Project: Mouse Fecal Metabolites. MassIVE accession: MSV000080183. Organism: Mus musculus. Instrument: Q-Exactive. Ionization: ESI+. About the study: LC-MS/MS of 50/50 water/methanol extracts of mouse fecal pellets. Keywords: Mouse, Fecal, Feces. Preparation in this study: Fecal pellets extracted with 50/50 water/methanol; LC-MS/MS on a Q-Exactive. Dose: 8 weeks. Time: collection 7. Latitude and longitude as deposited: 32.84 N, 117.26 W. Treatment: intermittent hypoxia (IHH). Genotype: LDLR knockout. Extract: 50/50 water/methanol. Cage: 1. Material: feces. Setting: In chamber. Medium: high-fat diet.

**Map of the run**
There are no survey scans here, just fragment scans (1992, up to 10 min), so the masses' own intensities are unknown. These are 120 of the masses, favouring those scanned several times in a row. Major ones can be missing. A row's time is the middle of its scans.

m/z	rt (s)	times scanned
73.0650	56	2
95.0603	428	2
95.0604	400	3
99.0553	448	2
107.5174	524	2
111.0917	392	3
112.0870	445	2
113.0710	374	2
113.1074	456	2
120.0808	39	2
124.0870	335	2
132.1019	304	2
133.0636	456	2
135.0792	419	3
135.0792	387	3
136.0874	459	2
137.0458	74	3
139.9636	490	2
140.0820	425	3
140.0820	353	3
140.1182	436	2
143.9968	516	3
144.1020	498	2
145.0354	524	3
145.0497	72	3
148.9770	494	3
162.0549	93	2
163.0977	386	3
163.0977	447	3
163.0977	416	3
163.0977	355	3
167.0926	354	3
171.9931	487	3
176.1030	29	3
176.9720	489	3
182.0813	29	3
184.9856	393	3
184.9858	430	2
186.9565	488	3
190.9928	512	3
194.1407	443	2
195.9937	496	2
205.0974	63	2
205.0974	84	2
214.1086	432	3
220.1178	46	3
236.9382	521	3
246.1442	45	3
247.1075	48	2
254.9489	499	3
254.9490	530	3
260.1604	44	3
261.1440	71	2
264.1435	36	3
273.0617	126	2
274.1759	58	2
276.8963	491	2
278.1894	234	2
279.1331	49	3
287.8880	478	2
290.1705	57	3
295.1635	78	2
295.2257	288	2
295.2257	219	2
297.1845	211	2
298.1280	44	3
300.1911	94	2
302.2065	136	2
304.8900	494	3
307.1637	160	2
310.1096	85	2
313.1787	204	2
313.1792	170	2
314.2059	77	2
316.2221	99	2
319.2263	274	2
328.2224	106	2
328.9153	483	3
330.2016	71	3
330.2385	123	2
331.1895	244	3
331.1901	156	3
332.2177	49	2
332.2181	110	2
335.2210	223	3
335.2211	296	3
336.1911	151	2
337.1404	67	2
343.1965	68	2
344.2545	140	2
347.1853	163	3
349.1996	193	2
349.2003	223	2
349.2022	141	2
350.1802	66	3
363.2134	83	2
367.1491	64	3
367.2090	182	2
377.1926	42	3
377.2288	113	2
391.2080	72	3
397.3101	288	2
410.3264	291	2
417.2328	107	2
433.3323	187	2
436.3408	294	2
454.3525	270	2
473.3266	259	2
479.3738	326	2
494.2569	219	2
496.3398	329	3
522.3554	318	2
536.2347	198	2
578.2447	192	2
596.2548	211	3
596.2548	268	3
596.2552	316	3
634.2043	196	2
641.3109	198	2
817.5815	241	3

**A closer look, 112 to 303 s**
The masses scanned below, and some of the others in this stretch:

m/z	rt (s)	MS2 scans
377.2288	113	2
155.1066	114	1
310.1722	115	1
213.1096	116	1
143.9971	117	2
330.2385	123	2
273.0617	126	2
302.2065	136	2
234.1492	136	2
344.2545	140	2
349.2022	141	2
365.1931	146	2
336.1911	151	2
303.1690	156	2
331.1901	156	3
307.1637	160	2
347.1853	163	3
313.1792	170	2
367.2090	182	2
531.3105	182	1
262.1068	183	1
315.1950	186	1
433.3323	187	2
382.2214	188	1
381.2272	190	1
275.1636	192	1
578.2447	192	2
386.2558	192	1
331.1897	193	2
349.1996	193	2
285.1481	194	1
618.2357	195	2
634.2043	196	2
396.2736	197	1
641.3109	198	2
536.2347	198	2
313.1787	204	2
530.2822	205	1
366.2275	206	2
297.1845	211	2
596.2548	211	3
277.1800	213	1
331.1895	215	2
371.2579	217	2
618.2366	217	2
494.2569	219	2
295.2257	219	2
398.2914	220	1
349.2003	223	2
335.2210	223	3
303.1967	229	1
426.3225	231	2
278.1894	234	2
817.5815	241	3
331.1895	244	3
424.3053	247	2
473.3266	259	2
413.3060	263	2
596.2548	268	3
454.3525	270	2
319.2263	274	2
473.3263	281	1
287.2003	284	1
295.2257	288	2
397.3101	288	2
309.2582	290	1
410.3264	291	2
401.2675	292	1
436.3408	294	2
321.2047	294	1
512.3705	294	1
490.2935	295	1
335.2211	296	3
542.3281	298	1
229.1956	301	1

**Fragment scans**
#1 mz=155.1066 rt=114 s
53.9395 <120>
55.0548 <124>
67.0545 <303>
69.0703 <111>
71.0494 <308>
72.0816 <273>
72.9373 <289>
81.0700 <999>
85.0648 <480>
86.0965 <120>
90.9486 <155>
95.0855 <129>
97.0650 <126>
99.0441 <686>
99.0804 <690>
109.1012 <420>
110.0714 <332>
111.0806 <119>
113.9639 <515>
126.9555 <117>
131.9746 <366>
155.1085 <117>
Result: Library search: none. No confident formula. Losses from the precursor: CH2O2 to 109.1012, C4H8 to 99.0441, C2H4O2 to 95.0855. By mass alone: 111.0806 C7H11O+, 109.1012 C8H13+, 97.0650 C6H9O+, 95.0855 C7H11+, 86.0965 C5H12N+, 81.0700 C6H9+, 71.0494 C4H7O+, 69.0703 C5H9+, 67.0545 C5H7+, 55.0548 C4H7+.

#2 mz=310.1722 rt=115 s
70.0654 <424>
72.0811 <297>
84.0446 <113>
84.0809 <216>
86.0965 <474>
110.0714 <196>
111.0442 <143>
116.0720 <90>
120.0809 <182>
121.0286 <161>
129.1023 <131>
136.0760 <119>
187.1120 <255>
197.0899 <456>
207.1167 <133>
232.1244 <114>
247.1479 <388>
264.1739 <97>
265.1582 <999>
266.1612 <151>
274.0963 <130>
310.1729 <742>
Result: Ion formula probably C13H25N3NaO4+. Estimated probability 0.69.
Assigned peaks: 310.1729 precursor; 197.0899 C7H14N2NaO3+; 136.0760 C8H10NO+; 129.1023 C6H13N2O+; 121.0286 C7H5O2+; 120.0809 C8H10N+; 111.0442 C6H7O2+; 110.0714 C5H8N3+; 86.0965 C5H12N+; 84.0809 C5H10N+; 84.0446 C4H6NO+; 72.0811 C4H10N+; 70.0654 C4H8N+

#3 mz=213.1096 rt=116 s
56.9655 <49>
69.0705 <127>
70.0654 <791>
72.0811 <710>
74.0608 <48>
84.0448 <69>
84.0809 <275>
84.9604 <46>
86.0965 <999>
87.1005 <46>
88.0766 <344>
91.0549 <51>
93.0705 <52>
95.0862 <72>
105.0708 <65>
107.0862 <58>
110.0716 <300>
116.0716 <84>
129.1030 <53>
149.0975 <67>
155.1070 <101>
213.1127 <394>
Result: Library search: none. No confident formula. By mass alone: 84.0809 C5H10N+, 72.0811 C4H10N+, 70.0654 C4H8N+, 69.0705 C5H9+. Possible markers: 84.0809 (lysine or pipecolate immonium), 70.0654 (proline immonium).

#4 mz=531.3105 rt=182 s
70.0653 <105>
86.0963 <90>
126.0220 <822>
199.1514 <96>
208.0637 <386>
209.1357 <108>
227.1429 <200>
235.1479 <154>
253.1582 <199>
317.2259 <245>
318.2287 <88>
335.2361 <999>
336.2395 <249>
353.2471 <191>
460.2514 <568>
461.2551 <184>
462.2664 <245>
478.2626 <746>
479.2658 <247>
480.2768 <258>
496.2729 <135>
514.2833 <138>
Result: C26H47N2O7S+; most likely C26H43NO7S as [M+NH4]+. No structure assigned. Estimated probability 0.95. Likely class: Steroids and steroid derivatives.
Assigned peaks: 514.2833 C26H44NO7S+; 496.2729 C26H42NO6S+; 478.2626 C26H40NO5S+; 460.2514 C26H38NO4S+; 227.1429 C16H19O+; 209.1357 C13H21S+; 208.0637 C7H14NO4S+; 199.1514 C12H23S+; 126.0220 C2H8NO3S+; 86.0963 C5H12N+; 70.0653 C4H8N+
Chance of each structure for C26H43NO7S [M+NH4]+: 7-oxo-taurodeoxycholate, CC(CCC(=O)NCCS(=O)(=O)O)C1CCC2C3C(=O)CC4CC(O)CCC4(C)C3CC(O)C12C, p=0.44; none of these, p=0.56

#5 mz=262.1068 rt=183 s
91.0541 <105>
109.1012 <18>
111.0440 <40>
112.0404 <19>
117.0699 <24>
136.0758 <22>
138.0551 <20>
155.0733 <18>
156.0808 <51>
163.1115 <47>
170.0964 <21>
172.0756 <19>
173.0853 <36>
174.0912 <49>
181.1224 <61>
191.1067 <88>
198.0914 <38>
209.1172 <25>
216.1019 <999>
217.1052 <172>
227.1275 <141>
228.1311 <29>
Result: C14H16NO4+; most likely C14H15NO4 as [M+H]+. No structure assigned. Estimated probability 0.97.
Assigned peaks: 216.1019 C13H14NO2+; 191.1067 C12H15O2+; 174.0912 C11H12NO+; 163.1115 C11H15O+; 156.0808 C11H10N+; 111.0440 C6H7O2+; 91.0541 C7H7+

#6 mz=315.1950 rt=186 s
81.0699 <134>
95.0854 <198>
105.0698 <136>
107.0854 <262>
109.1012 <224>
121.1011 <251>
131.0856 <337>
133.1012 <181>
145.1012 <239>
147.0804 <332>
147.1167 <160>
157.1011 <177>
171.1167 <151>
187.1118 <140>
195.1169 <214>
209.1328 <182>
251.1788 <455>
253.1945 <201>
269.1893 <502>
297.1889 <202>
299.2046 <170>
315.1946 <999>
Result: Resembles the [M+H-H2O]+ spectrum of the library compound (C=C1CCC2C(C)(C(=O)O)CCCC2(C)C1CCC(=CCO)CO, m/z 319.2268); the precursor differs by -H4. That gives C20H27O3+. Treat the relationship as a lead only.
Assigned peaks: 315.1946 precursor; 269.1893 C19H25O+; 251.1788 C19H23+; 209.1328 C16H17+; 195.1169 C15H15+; 187.1118 C13H15O+; 171.1167 C13H15+; 157.1011 C12H13+; 147.1167 C11H15+; 147.0804 C10H11O+; 145.1012 C11H13+; 133.1012 C10H13+; 131.0856 C10H11+; 121.1011 C9H13+; 109.1012 C8H13+; 107.0854 C8H11+; 105.0698 C8H9+; 95.0854 C7H11+; 81.0699 C6H9+

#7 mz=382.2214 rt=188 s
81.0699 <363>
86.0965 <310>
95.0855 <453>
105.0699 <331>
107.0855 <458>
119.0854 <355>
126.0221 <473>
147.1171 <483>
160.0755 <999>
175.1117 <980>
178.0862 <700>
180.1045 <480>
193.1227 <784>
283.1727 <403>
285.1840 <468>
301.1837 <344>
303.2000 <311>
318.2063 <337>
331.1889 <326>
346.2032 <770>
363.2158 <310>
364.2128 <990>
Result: Ion formula probably C20H32NO6+. Estimated probability 0.70.
Assigned peaks: 364.2128 C20H30NO5+; 346.2032 C20H28NO4+; 318.2063 C19H28NO3+; 285.1840 C19H25O2+; 193.1227 C12H17O2+; 178.0862 C10H12NO2+; 175.1117 C12H15O+; 160.0755 C10H10NO+; 147.1171 C11H15+; 119.0854 C9H11+; 107.0855 C8H11+; 105.0699 C8H9+; 95.0855 C7H11+; 86.0965 C5H12N+; 81.0699 C6H9+

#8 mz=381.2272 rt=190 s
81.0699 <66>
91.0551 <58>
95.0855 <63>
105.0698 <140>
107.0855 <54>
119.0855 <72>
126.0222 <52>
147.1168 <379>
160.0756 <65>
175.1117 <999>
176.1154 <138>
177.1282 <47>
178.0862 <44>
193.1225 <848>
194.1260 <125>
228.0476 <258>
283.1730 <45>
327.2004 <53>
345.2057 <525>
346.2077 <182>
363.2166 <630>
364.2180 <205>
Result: C21H33O6+; most likely C21H32O6 as [M+H]+. No structure assigned. Estimated probability 0.75.
Assigned peaks: 363.2166 C21H31O5+; 345.2057 C21H29O4+; 193.1225 C12H17O2+; 177.1282 C12H17O+; 175.1117 C12H15O+; 147.1168 C11H15+; 119.0855 C9H11+; 107.0855 C8H11+; 105.0698 C8H9+; 95.0855 C7H11+; 91.0551 C7H7+; 81.0699 C6H9+

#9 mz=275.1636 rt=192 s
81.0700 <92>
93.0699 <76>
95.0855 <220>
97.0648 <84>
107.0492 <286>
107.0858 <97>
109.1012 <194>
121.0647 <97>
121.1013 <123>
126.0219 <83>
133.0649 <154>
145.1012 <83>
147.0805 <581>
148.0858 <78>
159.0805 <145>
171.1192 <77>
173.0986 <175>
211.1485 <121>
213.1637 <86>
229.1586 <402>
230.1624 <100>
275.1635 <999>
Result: Composition C17H23O3+; not identified further. Estimated probability 1.00. Likely class: Prenol lipids.
Assigned peaks: 275.1635 precursor; 229.1586 C16H21O+; 213.1637 C16H21+; 211.1485 C16H19+; 159.0805 C11H11O+; 147.0805 C10H11O+; 145.1012 C11H13+; 133.0649 C9H9O+; 121.1013 C9H13+; 121.0647 C8H9O+; 109.1012 C8H13+; 107.0858 C8H11+; 107.0492 C7H7O+; 97.0648 C6H9O+; 95.0855 C7H11+; 93.0699 C7H9+; 81.0700 C6H9+

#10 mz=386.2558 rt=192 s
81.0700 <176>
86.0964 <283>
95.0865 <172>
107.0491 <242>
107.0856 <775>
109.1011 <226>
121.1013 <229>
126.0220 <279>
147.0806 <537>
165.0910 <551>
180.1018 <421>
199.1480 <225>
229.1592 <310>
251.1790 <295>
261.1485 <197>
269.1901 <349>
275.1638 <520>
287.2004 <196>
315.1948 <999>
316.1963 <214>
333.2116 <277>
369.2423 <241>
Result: Composition C20H36NO6+; not identified further. Estimated probability 0.98.
Assigned peaks: 315.1948 C20H27O3+; 287.2004 C19H27O2+; 275.1638 C17H23O3+; 269.1901 C19H25O+; 251.1790 C19H23+; 199.1480 C15H19+; 180.1018 C10H14NO2+; 165.0910 C10H13O2+; 147.0806 C10H11O+; 121.1013 C9H13+; 109.1011 C8H13+; 107.0856 C8H11+; 107.0491 C7H7O+; 95.0865 C7H11+; 81.0700 C6H9+

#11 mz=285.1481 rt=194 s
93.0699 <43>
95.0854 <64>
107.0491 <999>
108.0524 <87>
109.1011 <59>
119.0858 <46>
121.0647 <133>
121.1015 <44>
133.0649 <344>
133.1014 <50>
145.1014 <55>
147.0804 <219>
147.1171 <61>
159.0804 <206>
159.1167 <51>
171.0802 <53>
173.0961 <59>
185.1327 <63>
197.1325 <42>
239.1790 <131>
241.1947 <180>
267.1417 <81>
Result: Composition C18H21O3+; not identified further. Estimated probability 1.00.
Assigned peaks: 197.1325 C15H17+; 185.1327 C14H17+; 173.0961 C12H13O+; 171.0802 C12H11O+; 159.1167 C12H15+; 159.0804 C11H11O+; 147.1171 C11H15+; 147.0804 C10H11O+; 145.1014 C11H13+; 133.1014 C10H13+; 133.0649 C9H9O+; 121.1015 C9H13+; 121.0647 C8H9O+; 119.0858 C9H11+; 109.1011 C8H13+; 107.0491 C7H7O+; 95.0854 C7H11+; 93.0699 C7H9+

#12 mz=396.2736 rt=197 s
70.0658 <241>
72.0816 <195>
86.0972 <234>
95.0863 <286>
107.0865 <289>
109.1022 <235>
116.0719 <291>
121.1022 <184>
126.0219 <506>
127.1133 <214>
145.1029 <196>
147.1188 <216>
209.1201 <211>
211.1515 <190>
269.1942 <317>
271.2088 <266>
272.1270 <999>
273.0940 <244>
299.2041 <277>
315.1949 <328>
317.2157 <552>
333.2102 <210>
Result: Ion formula probably C22H38NO5+. This scan alone may not settle the call. Much of the strong signal is not assigned to this ion.

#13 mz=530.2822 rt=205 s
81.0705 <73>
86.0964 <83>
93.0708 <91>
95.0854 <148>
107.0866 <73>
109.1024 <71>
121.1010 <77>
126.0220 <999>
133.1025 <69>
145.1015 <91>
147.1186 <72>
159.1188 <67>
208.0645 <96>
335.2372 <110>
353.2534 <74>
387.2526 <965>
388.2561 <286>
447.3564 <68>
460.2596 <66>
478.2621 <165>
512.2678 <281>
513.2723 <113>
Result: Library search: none. No confident formula. By mass alone: 145.1015 C11H13+, 121.1010 C9H13+, 95.0854 C7H11+, 93.0708 C7H9+, 86.0964 C5H12N+, 81.0705 C6H9+.

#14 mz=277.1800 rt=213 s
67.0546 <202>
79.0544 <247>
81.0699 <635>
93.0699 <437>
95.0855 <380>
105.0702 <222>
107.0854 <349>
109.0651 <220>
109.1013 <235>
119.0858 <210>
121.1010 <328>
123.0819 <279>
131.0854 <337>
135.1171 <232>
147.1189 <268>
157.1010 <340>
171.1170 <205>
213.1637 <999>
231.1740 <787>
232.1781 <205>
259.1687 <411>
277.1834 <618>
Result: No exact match. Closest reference: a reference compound, C=C1CCC2C(C)(C(=O)O)CCCC2(C)C1CCC(=CCO)CO ([M+H-H2O]+ 319.2268), shifted by -42.0470 (-C3H6). Ion formula C17H25O3+. The link is tentative.
Assigned peaks: 259.1687 C17H23O2+; 231.1740 C16H23O+; 213.1637 C16H21+; 171.1170 C13H15+; 157.1010 C12H13+; 135.1171 C10H15+; 131.0854 C10H11+; 121.1010 C9H13+; 119.0858 C9H11+; 109.1013 C8H13+; 109.0651 C7H9O+; 107.0854 C8H11+; 105.0702 C8H9+; 95.0855 C7H11+; 93.0699 C7H9+; 81.0699 C6H9+; 79.0544 C6H7+; 67.0546 C5H7+

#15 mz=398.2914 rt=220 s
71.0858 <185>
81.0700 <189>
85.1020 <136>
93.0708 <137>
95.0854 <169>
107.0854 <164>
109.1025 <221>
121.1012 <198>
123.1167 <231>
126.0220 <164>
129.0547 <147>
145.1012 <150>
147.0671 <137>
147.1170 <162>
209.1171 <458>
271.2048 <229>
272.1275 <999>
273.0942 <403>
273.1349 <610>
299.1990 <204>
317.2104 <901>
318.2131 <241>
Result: C22H40NO5+; most likely C22H36O5 as [M+NH4]+. No structure assigned. Estimated probability 0.75.
Assigned peaks: 317.2104 C20H29O3+; 299.1990 C20H27O2+; 271.2048 C19H27O+; 209.1171 C12H17O3+; 147.1170 C11H15+; 145.1012 C11H13+; 129.0547 C6H9O3+; 123.1167 C9H15+; 121.1012 C9H13+; 107.0854 C8H11+; 95.0854 C7H11+; 93.0708 C7H9+; 85.1020 C6H13+; 81.0700 C6H9+; 71.0858 C5H11+

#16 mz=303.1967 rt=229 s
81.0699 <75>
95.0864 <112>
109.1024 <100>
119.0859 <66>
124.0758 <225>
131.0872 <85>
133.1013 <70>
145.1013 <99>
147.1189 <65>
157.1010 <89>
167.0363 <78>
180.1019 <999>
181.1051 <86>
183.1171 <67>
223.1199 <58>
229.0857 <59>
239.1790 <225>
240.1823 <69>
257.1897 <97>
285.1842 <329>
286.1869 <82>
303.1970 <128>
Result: Composition C19H27O3+; not identified further. Possibly formed in the source. Much of the strong signal is not assigned to this ion.

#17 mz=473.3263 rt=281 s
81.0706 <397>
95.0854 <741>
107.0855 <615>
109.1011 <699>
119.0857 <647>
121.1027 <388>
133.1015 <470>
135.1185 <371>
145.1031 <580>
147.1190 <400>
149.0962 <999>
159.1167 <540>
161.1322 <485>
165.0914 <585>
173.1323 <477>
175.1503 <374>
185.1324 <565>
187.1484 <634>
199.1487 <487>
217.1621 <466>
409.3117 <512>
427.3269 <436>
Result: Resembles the [M+H]+ spectrum of Enoxolone (CC1(C(=O)O)CCC2(C)CCC3(C)C(=C2C1)CC(=O)C1C2(C)CCC(O)C(C)(C)C2CCC13C, m/z 471.3469); the precursor differs by +O -CH2. Ion C29H45O5+, neutral C29H44O5. The link is tentative.
Assigned peaks: 409.3117 C28H41O2+; 199.1487 C15H19+; 187.1484 C14H19+; 173.1323 C13H17+; 161.1322 C12H17+; 159.1167 C12H15+; 149.0962 C10H13O+; 133.1015 C10H13+; 119.0857 C9H11+; 109.1011 C8H13+; 107.0855 C8H11+; 95.0854 C7H11+; 81.0706 C6H9+

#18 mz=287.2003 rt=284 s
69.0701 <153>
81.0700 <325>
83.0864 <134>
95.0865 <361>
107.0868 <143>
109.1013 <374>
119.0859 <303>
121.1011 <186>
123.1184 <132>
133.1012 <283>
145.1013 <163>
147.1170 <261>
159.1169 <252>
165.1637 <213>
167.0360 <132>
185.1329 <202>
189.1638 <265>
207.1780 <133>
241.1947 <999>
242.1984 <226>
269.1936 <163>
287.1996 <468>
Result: Composition C19H27O2+; not identified further. Estimated probability 1.00.
Assigned peaks: 287.1996 precursor; 241.1947 C18H25+; 189.1638 C14H21+; 185.1329 C14H17+; 165.1637 C12H21+; 159.1169 C12H15+; 147.1170 C11H15+; 145.1013 C11H13+; 133.1012 C10H13+; 121.1011 C9H13+; 119.0859 C9H11+; 109.1013 C8H13+; 95.0865 C7H11+; 83.0864 C6H11+; 81.0700 C6H9+; 69.0701 C5H9+

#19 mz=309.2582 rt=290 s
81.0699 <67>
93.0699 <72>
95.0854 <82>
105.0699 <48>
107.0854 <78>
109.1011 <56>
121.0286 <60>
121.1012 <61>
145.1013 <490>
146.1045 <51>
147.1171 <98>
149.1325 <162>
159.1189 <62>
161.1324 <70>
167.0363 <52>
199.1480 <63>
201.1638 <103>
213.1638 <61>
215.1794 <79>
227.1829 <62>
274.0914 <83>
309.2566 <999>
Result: Composition C23H33+; not identified further. Possibly formed in the source. Estimated probability 0.97.
Assigned peaks: 309.2566 precursor; 215.1794 C16H23+; 213.1638 C16H21+; 201.1638 C15H21+; 199.1480 C15H19+; 161.1324 C12H17+; 149.1325 C11H17+; 147.1171 C11H15+; 145.1013 C11H13+; 121.1012 C9H13+; 109.1011 C8H13+; 107.0854 C8H11+; 105.0699 C8H9+; 95.0854 C7H11+; 93.0699 C7H9+; 81.0699 C6H9+

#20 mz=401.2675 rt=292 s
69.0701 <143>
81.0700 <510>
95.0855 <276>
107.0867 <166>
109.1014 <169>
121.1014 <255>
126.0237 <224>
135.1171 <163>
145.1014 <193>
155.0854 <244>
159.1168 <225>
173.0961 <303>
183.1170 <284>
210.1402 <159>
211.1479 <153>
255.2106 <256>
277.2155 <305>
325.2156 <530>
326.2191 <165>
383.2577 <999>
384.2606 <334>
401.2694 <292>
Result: Composition C25H37O4+; not identified further. Estimated probability 0.99.
Assigned peaks: 401.2694 precursor; 383.2577 C25H35O3+; 325.2156 C22H29O2+; 277.2155 C18H29O2+; 255.2106 C19H27+; 211.1479 C16H19+; 210.1402 C16H18+•; 183.1170 C14H15+; 173.0961 C12H13O+; 159.1168 C12H15+; 155.0854 C12H11+; 145.1014 C11H13+; 135.1171 C10H15+; 121.1014 C9H13+; 109.1014 C8H13+; 95.0855 C7H11+; 81.0700 C6H9+; 69.0701 C5H9+
Chance of each structure for C25H36O4 [M+H]+: Neocyclocitrinol C, CC(=CC(O)C(C)O)C1CCC2C3=CC(=O)C4CC(=CCC(O)C4)C3CCC12C, p=0.10; Cyclocitrinol, CC(O)C=CC(C)(O)C1CCC2C3=CC(=O)C4CC(=CCC(O)C4)C3CCC21C, p=0.09; Isocyclocitrinol B, CC=CC(O)C(C)(O)C1CCC2C3=CC(=O)C4CC(=CCC(O)C4)C3CCC21C, p=0.05; none of these, p=0.76

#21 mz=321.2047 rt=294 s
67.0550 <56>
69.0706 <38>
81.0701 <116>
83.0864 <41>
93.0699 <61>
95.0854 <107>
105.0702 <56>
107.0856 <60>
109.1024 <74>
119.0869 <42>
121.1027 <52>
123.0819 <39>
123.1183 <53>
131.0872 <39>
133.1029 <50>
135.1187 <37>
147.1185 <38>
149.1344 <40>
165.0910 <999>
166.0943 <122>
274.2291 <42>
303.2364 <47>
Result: [M+H]+ of C19H28O4; probably 5'-Carboxy-alpha-chromanol, Cc1c(C)c2c(c(C)c1O)CCC(C)(CCCC(C)C(=O)O)O2 or a near isomer. Estimated probability 0.76. Likely class: Benzopyrans.
Assigned peaks: 165.0910 C10H13O2+; 107.0856 C8H11+; 105.0702 C8H9+; 95.0854 C7H11+; 93.0699 C7H9+; 83.0864 C6H11+; 81.0701 C6H9+; 67.0550 C5H7+
Chance of each structure for C19H28O4 [M+H]+: 5'-Carboxy-alpha-chromanol, Cc1c(C)c2c(c(C)c1O)CCC(C)(CCCC(C)C(=O)O)O2, p=0.43; Cc1c(C)c2c(c(C)c1O)CCC(C)(CCC(=O)OC(C)C)O2, p=0.05; none of these, p=0.52

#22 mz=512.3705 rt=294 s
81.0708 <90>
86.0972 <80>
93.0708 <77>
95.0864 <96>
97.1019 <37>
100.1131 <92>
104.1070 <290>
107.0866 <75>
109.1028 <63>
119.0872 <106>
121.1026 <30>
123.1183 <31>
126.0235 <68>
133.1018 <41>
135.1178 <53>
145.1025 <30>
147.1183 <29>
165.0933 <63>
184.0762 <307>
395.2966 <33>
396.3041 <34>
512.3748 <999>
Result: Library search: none. No confident formula. By mass alone: 133.1018 C10H13+, 104.1070 C5H14NO+, 97.1019 C7H13+, 95.0864 C7H11+, 86.0972 C5H12N+, 81.0708 C6H9+. Possible markers: 104.1070 (choline).

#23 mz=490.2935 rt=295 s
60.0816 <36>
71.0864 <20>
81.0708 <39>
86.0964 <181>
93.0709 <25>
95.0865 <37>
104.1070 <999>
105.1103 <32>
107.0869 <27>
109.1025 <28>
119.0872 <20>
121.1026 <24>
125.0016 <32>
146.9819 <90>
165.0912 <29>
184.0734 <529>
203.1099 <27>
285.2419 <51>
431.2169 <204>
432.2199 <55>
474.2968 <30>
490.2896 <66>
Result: C24H45NO7P+; most likely C24H44NO7P as [M+H]+. No structure assigned. Estimated probability 0.94. Likely class: Glycerophospholipids.
Assigned peaks: 490.2896 precursor; 285.2419 C17H33O3+; 184.0734 C5H15NO4P+; 104.1070 C5H14NO+; 86.0964 C5H12N+

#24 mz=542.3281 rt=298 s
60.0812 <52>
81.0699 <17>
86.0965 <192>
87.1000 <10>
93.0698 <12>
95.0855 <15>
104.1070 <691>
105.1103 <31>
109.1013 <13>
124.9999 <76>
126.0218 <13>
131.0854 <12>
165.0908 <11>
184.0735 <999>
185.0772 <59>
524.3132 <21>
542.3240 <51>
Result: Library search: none. No confident formula. By mass alone: 104.1070 C5H14NO+, 86.0965 C5H12N+, 60.0812 C3H10N+. Possible markers: 104.1070 (choline).

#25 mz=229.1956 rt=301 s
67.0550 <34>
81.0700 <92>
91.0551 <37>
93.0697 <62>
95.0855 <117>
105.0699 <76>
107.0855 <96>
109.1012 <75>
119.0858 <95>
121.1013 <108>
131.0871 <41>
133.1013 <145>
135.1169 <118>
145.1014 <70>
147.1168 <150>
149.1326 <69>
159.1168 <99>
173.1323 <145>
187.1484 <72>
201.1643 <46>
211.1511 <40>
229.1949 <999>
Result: Composition C17H25+; not identified further. Estimated probability 0.99.
Assigned peaks: 229.1949 precursor; 201.1643 C15H21+; 187.1484 C14H19+; 173.1323 C13H17+; 159.1168 C12H15+; 149.1326 C11H17+; 147.1168 C11H15+; 145.1014 C11H13+; 135.1169 C10H15+; 133.1013 C10H13+; 121.1013 C9H13+; 119.0858 C9H11+; 109.1012 C8H13+; 107.0855 C8H11+; 105.0699 C8H9+; 95.0855 C7H11+; 93.0697 C7H9+; 91.0551 C7H7+; 81.0700 C6H9+; 67.0550 C5H7+

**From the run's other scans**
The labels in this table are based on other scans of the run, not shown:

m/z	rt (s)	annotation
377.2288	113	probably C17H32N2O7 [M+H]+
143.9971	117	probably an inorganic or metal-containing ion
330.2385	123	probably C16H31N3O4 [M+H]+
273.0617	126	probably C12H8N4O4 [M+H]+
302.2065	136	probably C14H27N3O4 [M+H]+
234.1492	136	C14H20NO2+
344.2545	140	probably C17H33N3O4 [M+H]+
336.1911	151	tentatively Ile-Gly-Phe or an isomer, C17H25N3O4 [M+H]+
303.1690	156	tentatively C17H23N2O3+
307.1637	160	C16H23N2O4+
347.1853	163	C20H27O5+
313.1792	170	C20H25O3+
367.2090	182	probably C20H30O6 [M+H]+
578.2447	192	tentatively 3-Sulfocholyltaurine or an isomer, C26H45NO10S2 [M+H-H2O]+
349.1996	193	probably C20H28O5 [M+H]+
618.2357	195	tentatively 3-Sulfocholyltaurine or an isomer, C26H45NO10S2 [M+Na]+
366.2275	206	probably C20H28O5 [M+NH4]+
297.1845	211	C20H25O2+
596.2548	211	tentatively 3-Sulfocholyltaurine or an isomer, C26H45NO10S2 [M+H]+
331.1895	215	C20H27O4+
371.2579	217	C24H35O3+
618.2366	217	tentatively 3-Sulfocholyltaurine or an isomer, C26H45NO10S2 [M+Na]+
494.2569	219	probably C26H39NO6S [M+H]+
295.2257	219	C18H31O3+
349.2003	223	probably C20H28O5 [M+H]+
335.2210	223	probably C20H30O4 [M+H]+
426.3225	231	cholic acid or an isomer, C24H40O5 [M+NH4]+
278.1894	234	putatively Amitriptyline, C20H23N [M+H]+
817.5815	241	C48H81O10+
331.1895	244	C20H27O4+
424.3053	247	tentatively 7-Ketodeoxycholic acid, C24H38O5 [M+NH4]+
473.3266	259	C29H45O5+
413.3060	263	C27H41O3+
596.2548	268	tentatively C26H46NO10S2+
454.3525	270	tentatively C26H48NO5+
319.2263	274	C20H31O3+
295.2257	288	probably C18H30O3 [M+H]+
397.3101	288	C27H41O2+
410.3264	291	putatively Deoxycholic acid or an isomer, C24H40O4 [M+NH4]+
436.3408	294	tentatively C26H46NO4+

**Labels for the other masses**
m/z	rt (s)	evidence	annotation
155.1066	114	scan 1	unlabelled
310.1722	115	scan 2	tentatively C13H25N3NaO4+
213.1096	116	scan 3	unlabelled
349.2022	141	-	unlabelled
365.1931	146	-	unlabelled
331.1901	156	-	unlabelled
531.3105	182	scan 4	probably C26H43NO7S [M+NH4]+
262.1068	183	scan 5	probably C14H15NO4 [M+H]+
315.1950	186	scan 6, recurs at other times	C20H27O3+ (perhaps background, or a peak's tail)
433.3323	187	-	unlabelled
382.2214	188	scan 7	tentatively C20H32NO6+
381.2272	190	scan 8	probably C21H32O6 [M+H]+
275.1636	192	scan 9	C17H23O3+
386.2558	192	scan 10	C20H36NO6+
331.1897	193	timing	probably [M+H-H2O]+ of the molecule that gives 349.1996 (C20H28O5)
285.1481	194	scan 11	C18H21O3+
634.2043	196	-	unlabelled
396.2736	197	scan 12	tentatively C22H38NO5+ (the spectrum may be mixed)
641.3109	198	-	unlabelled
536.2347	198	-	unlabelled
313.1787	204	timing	probably [M+H-2H2O]+ of the molecule that gives 366.2275 (C20H28O5)
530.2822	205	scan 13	unlabelled
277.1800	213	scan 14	C17H25O3+
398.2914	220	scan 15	probably C22H36O5 [M+NH4]+
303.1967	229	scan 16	probably C19H27O3+ (the spectrum may be mixed)
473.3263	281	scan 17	probably C29H44O5 [M+H]+
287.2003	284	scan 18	C19H27O2+
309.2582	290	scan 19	probably C23H33+
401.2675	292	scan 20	C25H37O4+
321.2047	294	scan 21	likely 5'-Carboxy-alpha-chromanol or an isomer, C19H28O4 [M+H]+
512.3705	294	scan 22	unlabelled
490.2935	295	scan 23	probably C24H44NO7P [M+H]+
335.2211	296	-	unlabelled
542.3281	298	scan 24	unlabelled
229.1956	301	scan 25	C17H25+

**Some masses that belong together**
- At 193 s, 2 masses probably come from one molecule, C20H28O5: 349.1996 [M+H]+ and 331.1897 [M+H-H2O]+.
- At 206 s, 2 masses probably come from one molecule, C20H28O5: 366.2275 [M+NH4]+ and 313.1787 [M+H-2H2O]+.